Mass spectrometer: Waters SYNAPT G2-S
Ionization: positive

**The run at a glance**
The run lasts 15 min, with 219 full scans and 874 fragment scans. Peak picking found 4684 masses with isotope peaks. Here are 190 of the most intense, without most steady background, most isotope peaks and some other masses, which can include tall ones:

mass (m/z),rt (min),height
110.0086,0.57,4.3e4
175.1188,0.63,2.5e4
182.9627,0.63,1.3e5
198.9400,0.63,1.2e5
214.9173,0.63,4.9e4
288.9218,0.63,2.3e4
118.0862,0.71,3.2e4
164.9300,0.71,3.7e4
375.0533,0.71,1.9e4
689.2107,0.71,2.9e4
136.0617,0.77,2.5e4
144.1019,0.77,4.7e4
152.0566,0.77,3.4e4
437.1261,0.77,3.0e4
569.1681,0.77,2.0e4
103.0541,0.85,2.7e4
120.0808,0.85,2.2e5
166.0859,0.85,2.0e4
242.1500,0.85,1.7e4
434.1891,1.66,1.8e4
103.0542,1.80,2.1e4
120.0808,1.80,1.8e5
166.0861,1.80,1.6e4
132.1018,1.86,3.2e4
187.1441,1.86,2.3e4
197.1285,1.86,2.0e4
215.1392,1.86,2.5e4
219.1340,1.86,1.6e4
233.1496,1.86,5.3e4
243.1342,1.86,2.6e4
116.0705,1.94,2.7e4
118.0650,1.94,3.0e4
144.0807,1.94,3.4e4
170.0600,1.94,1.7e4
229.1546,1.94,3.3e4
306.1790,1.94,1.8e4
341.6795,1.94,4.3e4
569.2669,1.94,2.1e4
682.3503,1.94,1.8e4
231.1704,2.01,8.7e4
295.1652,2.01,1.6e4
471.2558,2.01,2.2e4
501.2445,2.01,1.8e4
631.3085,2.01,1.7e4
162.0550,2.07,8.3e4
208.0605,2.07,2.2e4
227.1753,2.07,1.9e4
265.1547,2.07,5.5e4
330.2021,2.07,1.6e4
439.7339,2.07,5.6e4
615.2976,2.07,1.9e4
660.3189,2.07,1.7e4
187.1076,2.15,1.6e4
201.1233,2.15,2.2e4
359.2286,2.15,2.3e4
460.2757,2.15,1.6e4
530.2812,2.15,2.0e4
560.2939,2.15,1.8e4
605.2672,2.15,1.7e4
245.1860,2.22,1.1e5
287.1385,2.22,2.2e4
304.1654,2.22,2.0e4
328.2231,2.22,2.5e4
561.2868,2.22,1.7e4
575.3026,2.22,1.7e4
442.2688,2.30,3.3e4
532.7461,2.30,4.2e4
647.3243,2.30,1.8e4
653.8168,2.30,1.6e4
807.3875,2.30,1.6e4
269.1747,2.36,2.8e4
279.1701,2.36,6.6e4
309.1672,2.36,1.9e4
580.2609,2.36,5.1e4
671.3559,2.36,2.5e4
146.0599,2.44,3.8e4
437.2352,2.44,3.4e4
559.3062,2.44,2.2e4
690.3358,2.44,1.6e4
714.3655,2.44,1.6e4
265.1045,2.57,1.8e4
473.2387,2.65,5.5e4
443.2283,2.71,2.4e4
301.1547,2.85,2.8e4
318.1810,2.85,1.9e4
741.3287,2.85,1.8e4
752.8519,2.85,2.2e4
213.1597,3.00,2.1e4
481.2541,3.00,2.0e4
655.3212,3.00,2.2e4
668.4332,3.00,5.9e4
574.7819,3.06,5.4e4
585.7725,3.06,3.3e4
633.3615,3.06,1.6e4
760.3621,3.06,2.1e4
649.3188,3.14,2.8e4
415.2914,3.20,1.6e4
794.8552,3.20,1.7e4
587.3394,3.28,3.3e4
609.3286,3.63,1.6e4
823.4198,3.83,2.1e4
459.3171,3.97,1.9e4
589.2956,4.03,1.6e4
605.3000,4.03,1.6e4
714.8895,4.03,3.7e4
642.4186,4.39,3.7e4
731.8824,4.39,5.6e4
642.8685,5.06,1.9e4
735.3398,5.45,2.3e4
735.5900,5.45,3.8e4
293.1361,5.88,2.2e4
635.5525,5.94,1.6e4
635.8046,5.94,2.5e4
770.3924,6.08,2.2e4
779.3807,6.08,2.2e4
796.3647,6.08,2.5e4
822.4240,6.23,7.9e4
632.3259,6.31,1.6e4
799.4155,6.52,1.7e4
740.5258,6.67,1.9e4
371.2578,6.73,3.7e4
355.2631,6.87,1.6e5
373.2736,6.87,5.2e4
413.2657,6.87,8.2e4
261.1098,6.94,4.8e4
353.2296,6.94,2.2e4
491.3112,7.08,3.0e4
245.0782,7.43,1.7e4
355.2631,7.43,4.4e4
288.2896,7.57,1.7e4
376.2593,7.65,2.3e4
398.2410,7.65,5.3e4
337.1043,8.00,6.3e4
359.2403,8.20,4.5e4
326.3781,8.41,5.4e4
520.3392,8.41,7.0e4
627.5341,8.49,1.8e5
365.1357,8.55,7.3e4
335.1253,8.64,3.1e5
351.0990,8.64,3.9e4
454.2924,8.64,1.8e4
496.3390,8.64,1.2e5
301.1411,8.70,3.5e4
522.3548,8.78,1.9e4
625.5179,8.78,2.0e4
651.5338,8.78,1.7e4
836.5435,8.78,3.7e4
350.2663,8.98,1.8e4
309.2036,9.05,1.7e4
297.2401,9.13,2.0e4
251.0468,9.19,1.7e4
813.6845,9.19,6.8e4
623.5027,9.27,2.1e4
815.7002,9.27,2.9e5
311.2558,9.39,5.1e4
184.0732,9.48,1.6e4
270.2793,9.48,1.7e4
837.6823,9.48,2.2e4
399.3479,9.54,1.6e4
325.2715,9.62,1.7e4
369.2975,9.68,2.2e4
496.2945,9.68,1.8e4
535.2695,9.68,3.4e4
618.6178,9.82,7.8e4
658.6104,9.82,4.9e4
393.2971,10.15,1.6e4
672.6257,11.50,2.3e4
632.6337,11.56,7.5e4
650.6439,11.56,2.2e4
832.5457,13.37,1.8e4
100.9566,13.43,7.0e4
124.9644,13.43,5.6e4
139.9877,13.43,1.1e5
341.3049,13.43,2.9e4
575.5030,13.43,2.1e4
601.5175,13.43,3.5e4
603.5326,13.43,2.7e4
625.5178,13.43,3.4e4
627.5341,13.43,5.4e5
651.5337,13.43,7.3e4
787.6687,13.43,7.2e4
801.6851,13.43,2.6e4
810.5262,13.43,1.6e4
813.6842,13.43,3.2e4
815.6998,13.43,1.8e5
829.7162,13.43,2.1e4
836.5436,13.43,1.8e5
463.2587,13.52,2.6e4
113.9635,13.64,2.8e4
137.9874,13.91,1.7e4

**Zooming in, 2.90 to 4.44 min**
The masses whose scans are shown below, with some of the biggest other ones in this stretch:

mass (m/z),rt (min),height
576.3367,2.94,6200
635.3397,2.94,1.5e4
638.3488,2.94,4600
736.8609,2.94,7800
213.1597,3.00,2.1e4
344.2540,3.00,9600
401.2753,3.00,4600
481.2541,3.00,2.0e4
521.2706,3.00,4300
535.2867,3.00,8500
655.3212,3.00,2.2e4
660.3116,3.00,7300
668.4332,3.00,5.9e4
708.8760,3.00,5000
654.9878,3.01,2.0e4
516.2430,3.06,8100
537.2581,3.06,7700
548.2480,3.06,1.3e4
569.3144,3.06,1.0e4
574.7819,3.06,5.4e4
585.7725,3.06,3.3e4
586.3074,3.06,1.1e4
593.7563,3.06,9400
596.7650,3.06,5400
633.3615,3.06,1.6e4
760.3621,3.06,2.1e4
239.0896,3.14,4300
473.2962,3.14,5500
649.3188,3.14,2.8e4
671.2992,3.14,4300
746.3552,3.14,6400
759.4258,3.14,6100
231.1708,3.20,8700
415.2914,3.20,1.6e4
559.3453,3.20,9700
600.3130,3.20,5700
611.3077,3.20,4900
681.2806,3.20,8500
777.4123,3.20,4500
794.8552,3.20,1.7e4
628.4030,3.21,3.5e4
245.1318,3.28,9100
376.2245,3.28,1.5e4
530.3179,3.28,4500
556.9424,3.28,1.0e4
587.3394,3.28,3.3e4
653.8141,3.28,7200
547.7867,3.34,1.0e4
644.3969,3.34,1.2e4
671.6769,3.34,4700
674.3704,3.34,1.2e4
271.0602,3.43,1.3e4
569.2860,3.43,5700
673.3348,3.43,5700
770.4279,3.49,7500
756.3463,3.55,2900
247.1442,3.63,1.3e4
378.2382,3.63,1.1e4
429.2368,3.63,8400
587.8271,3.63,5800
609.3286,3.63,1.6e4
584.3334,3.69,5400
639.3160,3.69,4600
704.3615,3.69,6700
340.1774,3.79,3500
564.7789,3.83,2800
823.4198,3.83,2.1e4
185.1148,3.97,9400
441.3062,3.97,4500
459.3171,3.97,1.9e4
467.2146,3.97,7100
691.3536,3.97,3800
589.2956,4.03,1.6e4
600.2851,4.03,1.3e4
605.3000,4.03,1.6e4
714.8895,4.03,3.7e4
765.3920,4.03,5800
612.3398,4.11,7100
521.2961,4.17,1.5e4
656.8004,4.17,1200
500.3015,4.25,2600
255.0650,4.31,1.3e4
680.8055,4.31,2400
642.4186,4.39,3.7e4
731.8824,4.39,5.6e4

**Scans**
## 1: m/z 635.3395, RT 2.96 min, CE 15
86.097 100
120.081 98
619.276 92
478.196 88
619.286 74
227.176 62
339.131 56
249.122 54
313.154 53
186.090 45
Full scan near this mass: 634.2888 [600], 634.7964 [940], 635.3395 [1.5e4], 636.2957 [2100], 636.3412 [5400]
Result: No annotation.

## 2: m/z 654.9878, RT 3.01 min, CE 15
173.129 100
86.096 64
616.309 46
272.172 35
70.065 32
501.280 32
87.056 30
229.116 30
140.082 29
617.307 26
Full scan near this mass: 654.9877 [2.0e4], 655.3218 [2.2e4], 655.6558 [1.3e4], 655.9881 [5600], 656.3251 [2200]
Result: Unassigned. The spectrum may be mixed.

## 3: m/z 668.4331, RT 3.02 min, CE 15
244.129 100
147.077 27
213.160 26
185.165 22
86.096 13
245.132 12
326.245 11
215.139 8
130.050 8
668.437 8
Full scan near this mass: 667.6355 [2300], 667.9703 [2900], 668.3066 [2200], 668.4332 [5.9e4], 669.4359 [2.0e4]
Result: C32H58N7O8+; most likely C32H57N7O8 as [M+H]+. No structure assigned.
Assigned peaks: 668.437 C32H58N7O8+ precursor; 215.139 C10H19N2O3+; 213.160 C11H21N2O2+; 185.165 C10H21N2O+; 147.077 C5H11N2O3+; 130.050 C5H8NO3+; 86.096 C5H12N+

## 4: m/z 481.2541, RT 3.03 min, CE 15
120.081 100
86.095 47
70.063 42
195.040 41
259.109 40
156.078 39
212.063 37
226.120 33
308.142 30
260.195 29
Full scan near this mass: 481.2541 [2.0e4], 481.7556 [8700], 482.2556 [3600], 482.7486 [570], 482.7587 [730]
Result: No confident match or formula.

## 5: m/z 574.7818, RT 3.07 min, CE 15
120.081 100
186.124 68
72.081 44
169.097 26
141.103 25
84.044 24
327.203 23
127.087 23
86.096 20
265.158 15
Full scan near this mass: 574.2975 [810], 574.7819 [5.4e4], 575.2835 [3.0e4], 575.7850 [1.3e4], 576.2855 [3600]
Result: Unassigned.

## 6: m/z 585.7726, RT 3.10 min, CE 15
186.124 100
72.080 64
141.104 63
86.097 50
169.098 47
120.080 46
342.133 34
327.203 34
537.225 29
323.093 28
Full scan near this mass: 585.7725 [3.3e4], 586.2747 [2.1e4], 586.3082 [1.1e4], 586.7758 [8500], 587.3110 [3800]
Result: No annotation. The spectrum may be mixed.

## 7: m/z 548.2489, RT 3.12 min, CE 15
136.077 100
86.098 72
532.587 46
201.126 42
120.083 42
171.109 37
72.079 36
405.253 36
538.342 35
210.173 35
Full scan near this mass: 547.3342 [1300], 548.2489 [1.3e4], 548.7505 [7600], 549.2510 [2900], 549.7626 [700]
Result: Unknown. The spectrum may be mixed.

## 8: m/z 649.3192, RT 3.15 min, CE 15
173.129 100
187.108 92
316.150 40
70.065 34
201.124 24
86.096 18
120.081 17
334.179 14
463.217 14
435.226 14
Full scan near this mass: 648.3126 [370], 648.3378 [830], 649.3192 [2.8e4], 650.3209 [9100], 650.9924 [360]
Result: C30H45N6O10+; most likely C30H44N6O10 as [M+H]+. No structure assigned. Likely class: Polypeptides.
Assigned peaks: 316.150 C13H22N3O6+; 201.124 C9H17N2O3+; 187.108 C8H15N2O3+; 173.129 C8H17N2O2+; 120.081 C8H10N+; 86.096 C5H12N+; 70.065 C4H8N+
Candidates for C30H44N6O10 [M+H]+, with the chance of each: CC(C)CC(NC(=O)C(N)CO)C(=O)NC(CC(=O)O)C(=O)NC(Cc1ccccc1)C(=O)N1CCCC1C(=O)NC(C)C(=O)O (in silico): 17%; none of these: 83%

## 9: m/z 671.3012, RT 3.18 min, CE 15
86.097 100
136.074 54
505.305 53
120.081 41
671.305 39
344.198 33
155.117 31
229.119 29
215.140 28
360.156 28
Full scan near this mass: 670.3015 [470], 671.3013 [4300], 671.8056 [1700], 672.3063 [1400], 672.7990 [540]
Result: C30H44N6NaO10+; most likely C30H44N6O10 as [M+Na]+. No structure assigned. Likely class: Polypeptides. This ion alone may not settle the call. The spectrum may be mixed.
Assigned peaks: 671.305 C30H44N6NaO10+ precursor; 120.081 C8H10N+; 86.097 C5H12N+

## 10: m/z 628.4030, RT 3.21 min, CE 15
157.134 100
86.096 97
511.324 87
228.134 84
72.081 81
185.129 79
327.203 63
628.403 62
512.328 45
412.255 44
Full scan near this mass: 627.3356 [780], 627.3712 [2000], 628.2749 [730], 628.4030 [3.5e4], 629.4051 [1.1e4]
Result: C29H54N7O8+; most likely C29H53N7O8 as [M+H]+. No structure assigned. Likely class: Carboxylic acids and derivatives.
Assigned peaks: 628.403 C29H54N7O8+ precursor; 512.328 C28H42N5O4+; 228.134 C10H18N3O3+; 185.129 C9H17N2O2+; 157.134 C8H17N2O+; 86.096 C5H12N+; 72.081 C4H10N+

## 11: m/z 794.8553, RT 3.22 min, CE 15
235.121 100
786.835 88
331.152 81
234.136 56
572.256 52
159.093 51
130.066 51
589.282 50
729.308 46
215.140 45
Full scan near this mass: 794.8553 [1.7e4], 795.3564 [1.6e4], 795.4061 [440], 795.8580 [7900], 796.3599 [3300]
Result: Unknown. The spectrum may be mixed.

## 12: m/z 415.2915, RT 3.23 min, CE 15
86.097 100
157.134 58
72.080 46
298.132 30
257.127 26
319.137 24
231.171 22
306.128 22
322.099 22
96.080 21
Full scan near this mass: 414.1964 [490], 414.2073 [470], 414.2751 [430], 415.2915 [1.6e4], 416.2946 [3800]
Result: Tentative composition C20H39N4O5+. This spectrum alone may not be enough to confirm it.
Assigned peaks: 231.171 C11H23N2O3+ (C9H16N2O2 lost); 157.134 C8H17N2O+; 96.080 C6H10N+; 86.097 C5H12N+; 72.080 C4H10N+

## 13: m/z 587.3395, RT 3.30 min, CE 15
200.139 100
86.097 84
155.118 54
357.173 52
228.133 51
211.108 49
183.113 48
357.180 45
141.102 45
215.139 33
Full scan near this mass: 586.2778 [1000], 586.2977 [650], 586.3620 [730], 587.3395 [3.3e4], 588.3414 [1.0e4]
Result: C26H47N6O9+; most likely C26H46N6O9 as [M+H]+. No structure assigned. Likely class: Carboxylic acids and derivatives.
Assigned peaks: 357.180 C15H25N4O6+; 357.173 C10H25N6O8+; 228.133 C10H18N3O3+; 215.139 C10H19N2O3+; 211.108 C10H15N2O3+; 200.139 C9H18N3O2+; 183.113 C9H15N2O2+; 155.118 C8H15N2O+; 141.102 C7H13N2O+; 86.097 C5H12N+

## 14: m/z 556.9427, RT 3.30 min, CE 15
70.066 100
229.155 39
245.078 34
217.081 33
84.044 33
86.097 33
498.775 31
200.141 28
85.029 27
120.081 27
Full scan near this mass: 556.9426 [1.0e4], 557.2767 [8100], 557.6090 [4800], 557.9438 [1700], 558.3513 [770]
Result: No confident match or formula. The spectrum may be mixed.

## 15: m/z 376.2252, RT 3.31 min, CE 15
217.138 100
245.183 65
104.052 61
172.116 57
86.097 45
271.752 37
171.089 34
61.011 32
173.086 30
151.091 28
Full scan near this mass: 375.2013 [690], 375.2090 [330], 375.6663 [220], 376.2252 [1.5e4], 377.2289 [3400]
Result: Not annotated.

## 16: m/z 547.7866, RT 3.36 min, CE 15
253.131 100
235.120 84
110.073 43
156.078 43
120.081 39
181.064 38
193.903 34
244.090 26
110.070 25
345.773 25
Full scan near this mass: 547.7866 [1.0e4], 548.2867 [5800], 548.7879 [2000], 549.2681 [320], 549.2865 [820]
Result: No annotation. The spectrum may be mixed.

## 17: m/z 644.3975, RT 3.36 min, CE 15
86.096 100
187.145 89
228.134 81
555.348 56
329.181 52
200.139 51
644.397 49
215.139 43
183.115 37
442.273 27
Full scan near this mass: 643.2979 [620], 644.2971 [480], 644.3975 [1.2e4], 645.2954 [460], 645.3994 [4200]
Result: No confident match or formula.

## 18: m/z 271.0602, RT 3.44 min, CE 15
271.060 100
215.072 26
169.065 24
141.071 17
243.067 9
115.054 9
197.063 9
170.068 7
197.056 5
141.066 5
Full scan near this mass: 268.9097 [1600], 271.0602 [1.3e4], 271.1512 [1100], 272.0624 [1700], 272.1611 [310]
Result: Composition C15H11O5+; not identified further.

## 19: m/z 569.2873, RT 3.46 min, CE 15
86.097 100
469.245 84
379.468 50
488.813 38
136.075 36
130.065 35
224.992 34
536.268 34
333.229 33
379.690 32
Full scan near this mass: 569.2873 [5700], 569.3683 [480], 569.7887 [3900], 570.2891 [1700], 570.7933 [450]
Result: No annotation. The spectrum may be mixed.

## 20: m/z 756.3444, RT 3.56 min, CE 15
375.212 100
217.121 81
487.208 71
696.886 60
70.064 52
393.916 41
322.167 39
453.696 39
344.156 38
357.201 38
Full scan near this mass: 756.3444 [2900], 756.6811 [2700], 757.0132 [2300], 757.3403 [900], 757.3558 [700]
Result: Candidate ion formulas, none certain: C36H54NO16+ 0.14. The spectrum may be mixed.

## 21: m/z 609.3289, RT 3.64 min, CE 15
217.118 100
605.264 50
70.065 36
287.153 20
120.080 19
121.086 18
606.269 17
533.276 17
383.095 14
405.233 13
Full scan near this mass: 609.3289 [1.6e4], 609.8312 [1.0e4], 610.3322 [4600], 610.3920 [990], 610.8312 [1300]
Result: No confident match or formula.

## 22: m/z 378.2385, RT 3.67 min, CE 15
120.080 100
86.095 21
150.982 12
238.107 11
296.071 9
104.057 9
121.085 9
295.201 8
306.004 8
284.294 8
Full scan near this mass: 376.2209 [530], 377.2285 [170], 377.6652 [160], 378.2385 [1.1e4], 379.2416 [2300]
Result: Tentative composition C20H32N3O4+.
Assigned peaks: 295.201 C16H27N2O3+ (C4H5NO lost); 238.107 C12H16NO4+ (C8H16N2 lost); 120.080 C8H10N+; 86.095 C5H12N+
Candidates for C20H31N3O4 [M+H]+, with the chance of each: Phe-Val-Ile, CCC(C)C(NC(=O)C(NC(=O)C(N)Cc1ccccc1)C(C)C)C(=O)O: 14%; Phe-Ile-Val, CCC(C)C(NC(=O)C(N)Cc1ccccc1)C(=O)NC(C(=O)O)C(C)C: 9%; Phe-Val-Leu, CC(C)CC(NC(=O)C(NC(=O)C(N)Cc1ccccc1)C(C)C)C(=O)O: 5%; Phe-Leu-Val, CC(C)CC(NC(=O)C(N)Cc1ccccc1)C(=O)NC(C(=O)O)C(C)C: 5%; CCOC(=O)C(C)NC(=O)C(NC(=O)C(N)Cc1ccccc1)C(C)CC (in silico): 3%; none of these: 64%

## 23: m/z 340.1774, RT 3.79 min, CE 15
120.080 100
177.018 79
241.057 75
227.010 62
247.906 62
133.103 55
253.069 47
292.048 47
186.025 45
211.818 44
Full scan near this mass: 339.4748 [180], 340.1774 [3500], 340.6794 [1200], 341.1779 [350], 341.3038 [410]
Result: Not annotated.

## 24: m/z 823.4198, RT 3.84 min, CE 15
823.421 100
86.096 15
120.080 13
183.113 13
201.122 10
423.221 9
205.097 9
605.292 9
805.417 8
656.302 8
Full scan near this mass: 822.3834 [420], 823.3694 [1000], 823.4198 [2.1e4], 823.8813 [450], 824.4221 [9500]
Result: Not annotated.

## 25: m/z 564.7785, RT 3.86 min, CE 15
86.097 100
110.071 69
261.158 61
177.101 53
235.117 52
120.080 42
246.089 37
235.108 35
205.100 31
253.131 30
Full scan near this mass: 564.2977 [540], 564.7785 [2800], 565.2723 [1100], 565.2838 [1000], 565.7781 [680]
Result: No confident match or formula. The spectrum may be mixed.

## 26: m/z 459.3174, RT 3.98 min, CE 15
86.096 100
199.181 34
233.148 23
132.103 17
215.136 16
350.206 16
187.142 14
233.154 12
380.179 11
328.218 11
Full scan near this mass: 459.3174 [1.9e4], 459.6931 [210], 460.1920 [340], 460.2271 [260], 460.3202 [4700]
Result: Unassigned.

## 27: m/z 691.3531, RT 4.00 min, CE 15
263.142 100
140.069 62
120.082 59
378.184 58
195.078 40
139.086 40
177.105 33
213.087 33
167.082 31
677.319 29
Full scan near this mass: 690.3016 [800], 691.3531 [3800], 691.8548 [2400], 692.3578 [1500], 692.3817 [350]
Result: Not annotated. The spectrum may be mixed.

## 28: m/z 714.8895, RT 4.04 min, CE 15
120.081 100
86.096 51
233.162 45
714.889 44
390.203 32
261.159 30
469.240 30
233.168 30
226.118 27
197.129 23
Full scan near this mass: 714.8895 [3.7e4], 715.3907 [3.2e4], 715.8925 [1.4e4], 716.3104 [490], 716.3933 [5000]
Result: No confident match or formula.

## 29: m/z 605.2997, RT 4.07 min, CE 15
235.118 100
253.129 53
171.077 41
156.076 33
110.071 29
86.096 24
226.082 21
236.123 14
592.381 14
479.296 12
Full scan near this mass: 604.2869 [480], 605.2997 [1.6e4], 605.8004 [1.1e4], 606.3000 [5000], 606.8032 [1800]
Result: No annotation.

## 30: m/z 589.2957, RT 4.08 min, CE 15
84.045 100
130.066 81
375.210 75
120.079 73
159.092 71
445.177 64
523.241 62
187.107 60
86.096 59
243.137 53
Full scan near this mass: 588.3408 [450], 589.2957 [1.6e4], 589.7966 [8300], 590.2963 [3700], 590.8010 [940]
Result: Tentative composition C23H41N8O10+. This spectrum alone may not be enough to confirm it.
Assigned peaks: 445.177 C15H25N8O8+ (C8H16O2 lost); 159.092 C10H11N2+; 130.066 C9H8N+; 86.096 C5H12N+; 84.045 C4H6NO+

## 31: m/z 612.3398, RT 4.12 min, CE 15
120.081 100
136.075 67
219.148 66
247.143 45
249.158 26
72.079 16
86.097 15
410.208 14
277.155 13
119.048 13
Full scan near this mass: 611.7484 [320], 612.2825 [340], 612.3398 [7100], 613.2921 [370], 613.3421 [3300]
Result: C32H46N5O7+; most likely C32H45N5O7 as [M+H]+. No structure assigned.
Assigned peaks: 410.208 C23H28N3O4+; 277.155 C15H21N2O3+; 219.148 C13H19N2O+; 136.075 C8H10NO+; 120.081 C8H10N+; 119.048 C8H7O+; 86.097 C5H12N+; 72.079 C4H10N+
Candidates for C32H45N5O7 [M+H]+, with the chance of each: CC(C)CC(NC(=O)C(Cc1ccccc1)NC(=O)CNC(=O)C(CC(C)C)NC(=O)C(N)Cc1ccc(O)cc1)C(=O)O: 12%; CC(C)CC(NC(=O)C(Cc1ccc(O)cc1)NC(=O)C(C)NC(=O)C(Cc1ccccc1)NC(=O)C(N)C(C)C)C(=O)O (in silico): 3%; none of these: 85%

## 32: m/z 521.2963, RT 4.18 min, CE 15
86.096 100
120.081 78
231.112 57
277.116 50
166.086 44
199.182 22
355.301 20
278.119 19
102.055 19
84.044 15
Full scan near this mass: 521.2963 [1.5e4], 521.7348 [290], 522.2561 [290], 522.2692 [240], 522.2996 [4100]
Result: Not annotated.

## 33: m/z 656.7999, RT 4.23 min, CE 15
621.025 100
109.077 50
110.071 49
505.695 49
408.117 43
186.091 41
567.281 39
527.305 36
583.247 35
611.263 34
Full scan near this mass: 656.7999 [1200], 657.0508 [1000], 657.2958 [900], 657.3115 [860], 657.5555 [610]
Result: Unassigned. The spectrum may be mixed.

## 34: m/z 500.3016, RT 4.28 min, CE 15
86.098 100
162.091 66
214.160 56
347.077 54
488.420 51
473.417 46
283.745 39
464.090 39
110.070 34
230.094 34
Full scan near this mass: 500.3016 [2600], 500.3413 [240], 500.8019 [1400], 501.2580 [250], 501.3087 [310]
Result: Unassigned. The spectrum may be mixed.

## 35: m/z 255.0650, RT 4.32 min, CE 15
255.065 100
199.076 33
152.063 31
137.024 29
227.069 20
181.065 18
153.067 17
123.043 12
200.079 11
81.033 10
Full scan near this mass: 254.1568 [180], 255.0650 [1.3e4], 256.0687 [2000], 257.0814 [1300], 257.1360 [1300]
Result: Composition C15H11O4+; not identified further.

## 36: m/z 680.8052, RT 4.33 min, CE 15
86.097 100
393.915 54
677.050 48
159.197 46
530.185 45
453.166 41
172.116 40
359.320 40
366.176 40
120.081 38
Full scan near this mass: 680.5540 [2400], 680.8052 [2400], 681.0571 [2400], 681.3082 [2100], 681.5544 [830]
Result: Not annotated. The spectrum may be mixed.

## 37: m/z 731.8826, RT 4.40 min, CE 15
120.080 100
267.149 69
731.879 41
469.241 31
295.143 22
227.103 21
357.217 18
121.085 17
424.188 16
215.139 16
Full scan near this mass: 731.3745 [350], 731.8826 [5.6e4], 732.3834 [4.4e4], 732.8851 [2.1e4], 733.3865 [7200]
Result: Not annotated.

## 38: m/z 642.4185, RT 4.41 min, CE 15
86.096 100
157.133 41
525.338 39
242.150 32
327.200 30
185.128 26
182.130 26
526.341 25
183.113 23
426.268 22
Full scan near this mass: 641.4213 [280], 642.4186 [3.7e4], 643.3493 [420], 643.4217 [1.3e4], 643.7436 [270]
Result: No annotation.

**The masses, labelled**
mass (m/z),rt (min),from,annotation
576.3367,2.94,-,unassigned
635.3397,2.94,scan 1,unassigned
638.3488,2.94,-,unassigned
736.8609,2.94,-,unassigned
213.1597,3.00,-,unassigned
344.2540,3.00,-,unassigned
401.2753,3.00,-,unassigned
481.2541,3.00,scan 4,unassigned
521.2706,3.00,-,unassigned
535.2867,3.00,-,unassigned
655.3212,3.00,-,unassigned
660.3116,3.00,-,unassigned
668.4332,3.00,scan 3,probably C32H57N7O8 [M+H]+
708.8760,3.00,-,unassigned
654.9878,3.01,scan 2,unassigned
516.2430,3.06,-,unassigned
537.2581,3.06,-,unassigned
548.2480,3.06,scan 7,unassigned
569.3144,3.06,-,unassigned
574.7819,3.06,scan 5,unassigned
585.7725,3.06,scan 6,unassigned
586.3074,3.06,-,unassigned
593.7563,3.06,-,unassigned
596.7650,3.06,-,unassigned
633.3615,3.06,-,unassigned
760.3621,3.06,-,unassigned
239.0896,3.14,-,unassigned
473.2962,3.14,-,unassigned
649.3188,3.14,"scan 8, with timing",probably [M+H]+ of the molecule that gives 671.2992 (C30H44N6O10)
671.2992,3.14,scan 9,probably C30H44N6O10 [M+Na]+ (the spectrum may be mixed)
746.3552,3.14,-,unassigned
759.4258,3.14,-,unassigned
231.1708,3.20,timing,probably an in-source fragment of the molecule that gives 415.2914 (tentatively C20H39N4O5+)
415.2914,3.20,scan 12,tentatively C20H39N4O5+
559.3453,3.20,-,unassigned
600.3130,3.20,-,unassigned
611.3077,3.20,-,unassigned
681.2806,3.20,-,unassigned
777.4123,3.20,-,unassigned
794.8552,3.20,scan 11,unassigned
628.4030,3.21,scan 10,probably C29H53N7O8 [M+H]+
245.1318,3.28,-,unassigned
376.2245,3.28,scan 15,unassigned
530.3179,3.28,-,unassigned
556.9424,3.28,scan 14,unassigned
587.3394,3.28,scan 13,probably C26H46N6O9 [M+H]+
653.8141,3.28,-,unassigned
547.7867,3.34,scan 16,unassigned
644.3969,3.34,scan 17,unassigned
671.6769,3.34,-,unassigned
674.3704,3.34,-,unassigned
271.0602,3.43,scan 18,probably C15H11O5+
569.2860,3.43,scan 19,unassigned
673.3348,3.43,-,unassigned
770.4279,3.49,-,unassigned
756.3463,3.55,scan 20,unassigned
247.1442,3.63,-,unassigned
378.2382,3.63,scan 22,tentatively C20H32N3O4+
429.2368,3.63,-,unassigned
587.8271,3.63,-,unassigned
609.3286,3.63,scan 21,unassigned
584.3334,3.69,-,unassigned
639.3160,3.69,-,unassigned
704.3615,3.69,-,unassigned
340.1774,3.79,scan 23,unassigned
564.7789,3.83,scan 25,unassigned
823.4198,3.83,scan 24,unassigned
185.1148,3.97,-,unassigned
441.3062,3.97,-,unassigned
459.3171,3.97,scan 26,unassigned
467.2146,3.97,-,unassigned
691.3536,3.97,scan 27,unassigned
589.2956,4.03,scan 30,tentatively C23H41N8O10+
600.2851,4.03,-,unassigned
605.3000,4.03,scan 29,unassigned
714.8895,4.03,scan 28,unassigned
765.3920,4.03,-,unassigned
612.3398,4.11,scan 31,probably C32H45N5O7 [M+H]+
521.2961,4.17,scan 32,unassigned
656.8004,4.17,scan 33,unassigned
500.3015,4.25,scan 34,unassigned
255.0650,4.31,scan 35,probably C15H11O4+
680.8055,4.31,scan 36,unassigned
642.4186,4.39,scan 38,unassigned
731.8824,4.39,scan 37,unassigned

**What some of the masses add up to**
- At 3.14 min, 2 masses probably come from one molecule, C30H44N6O10: 671.2992 [M+Na]+ and 649.3188 [M+H]+.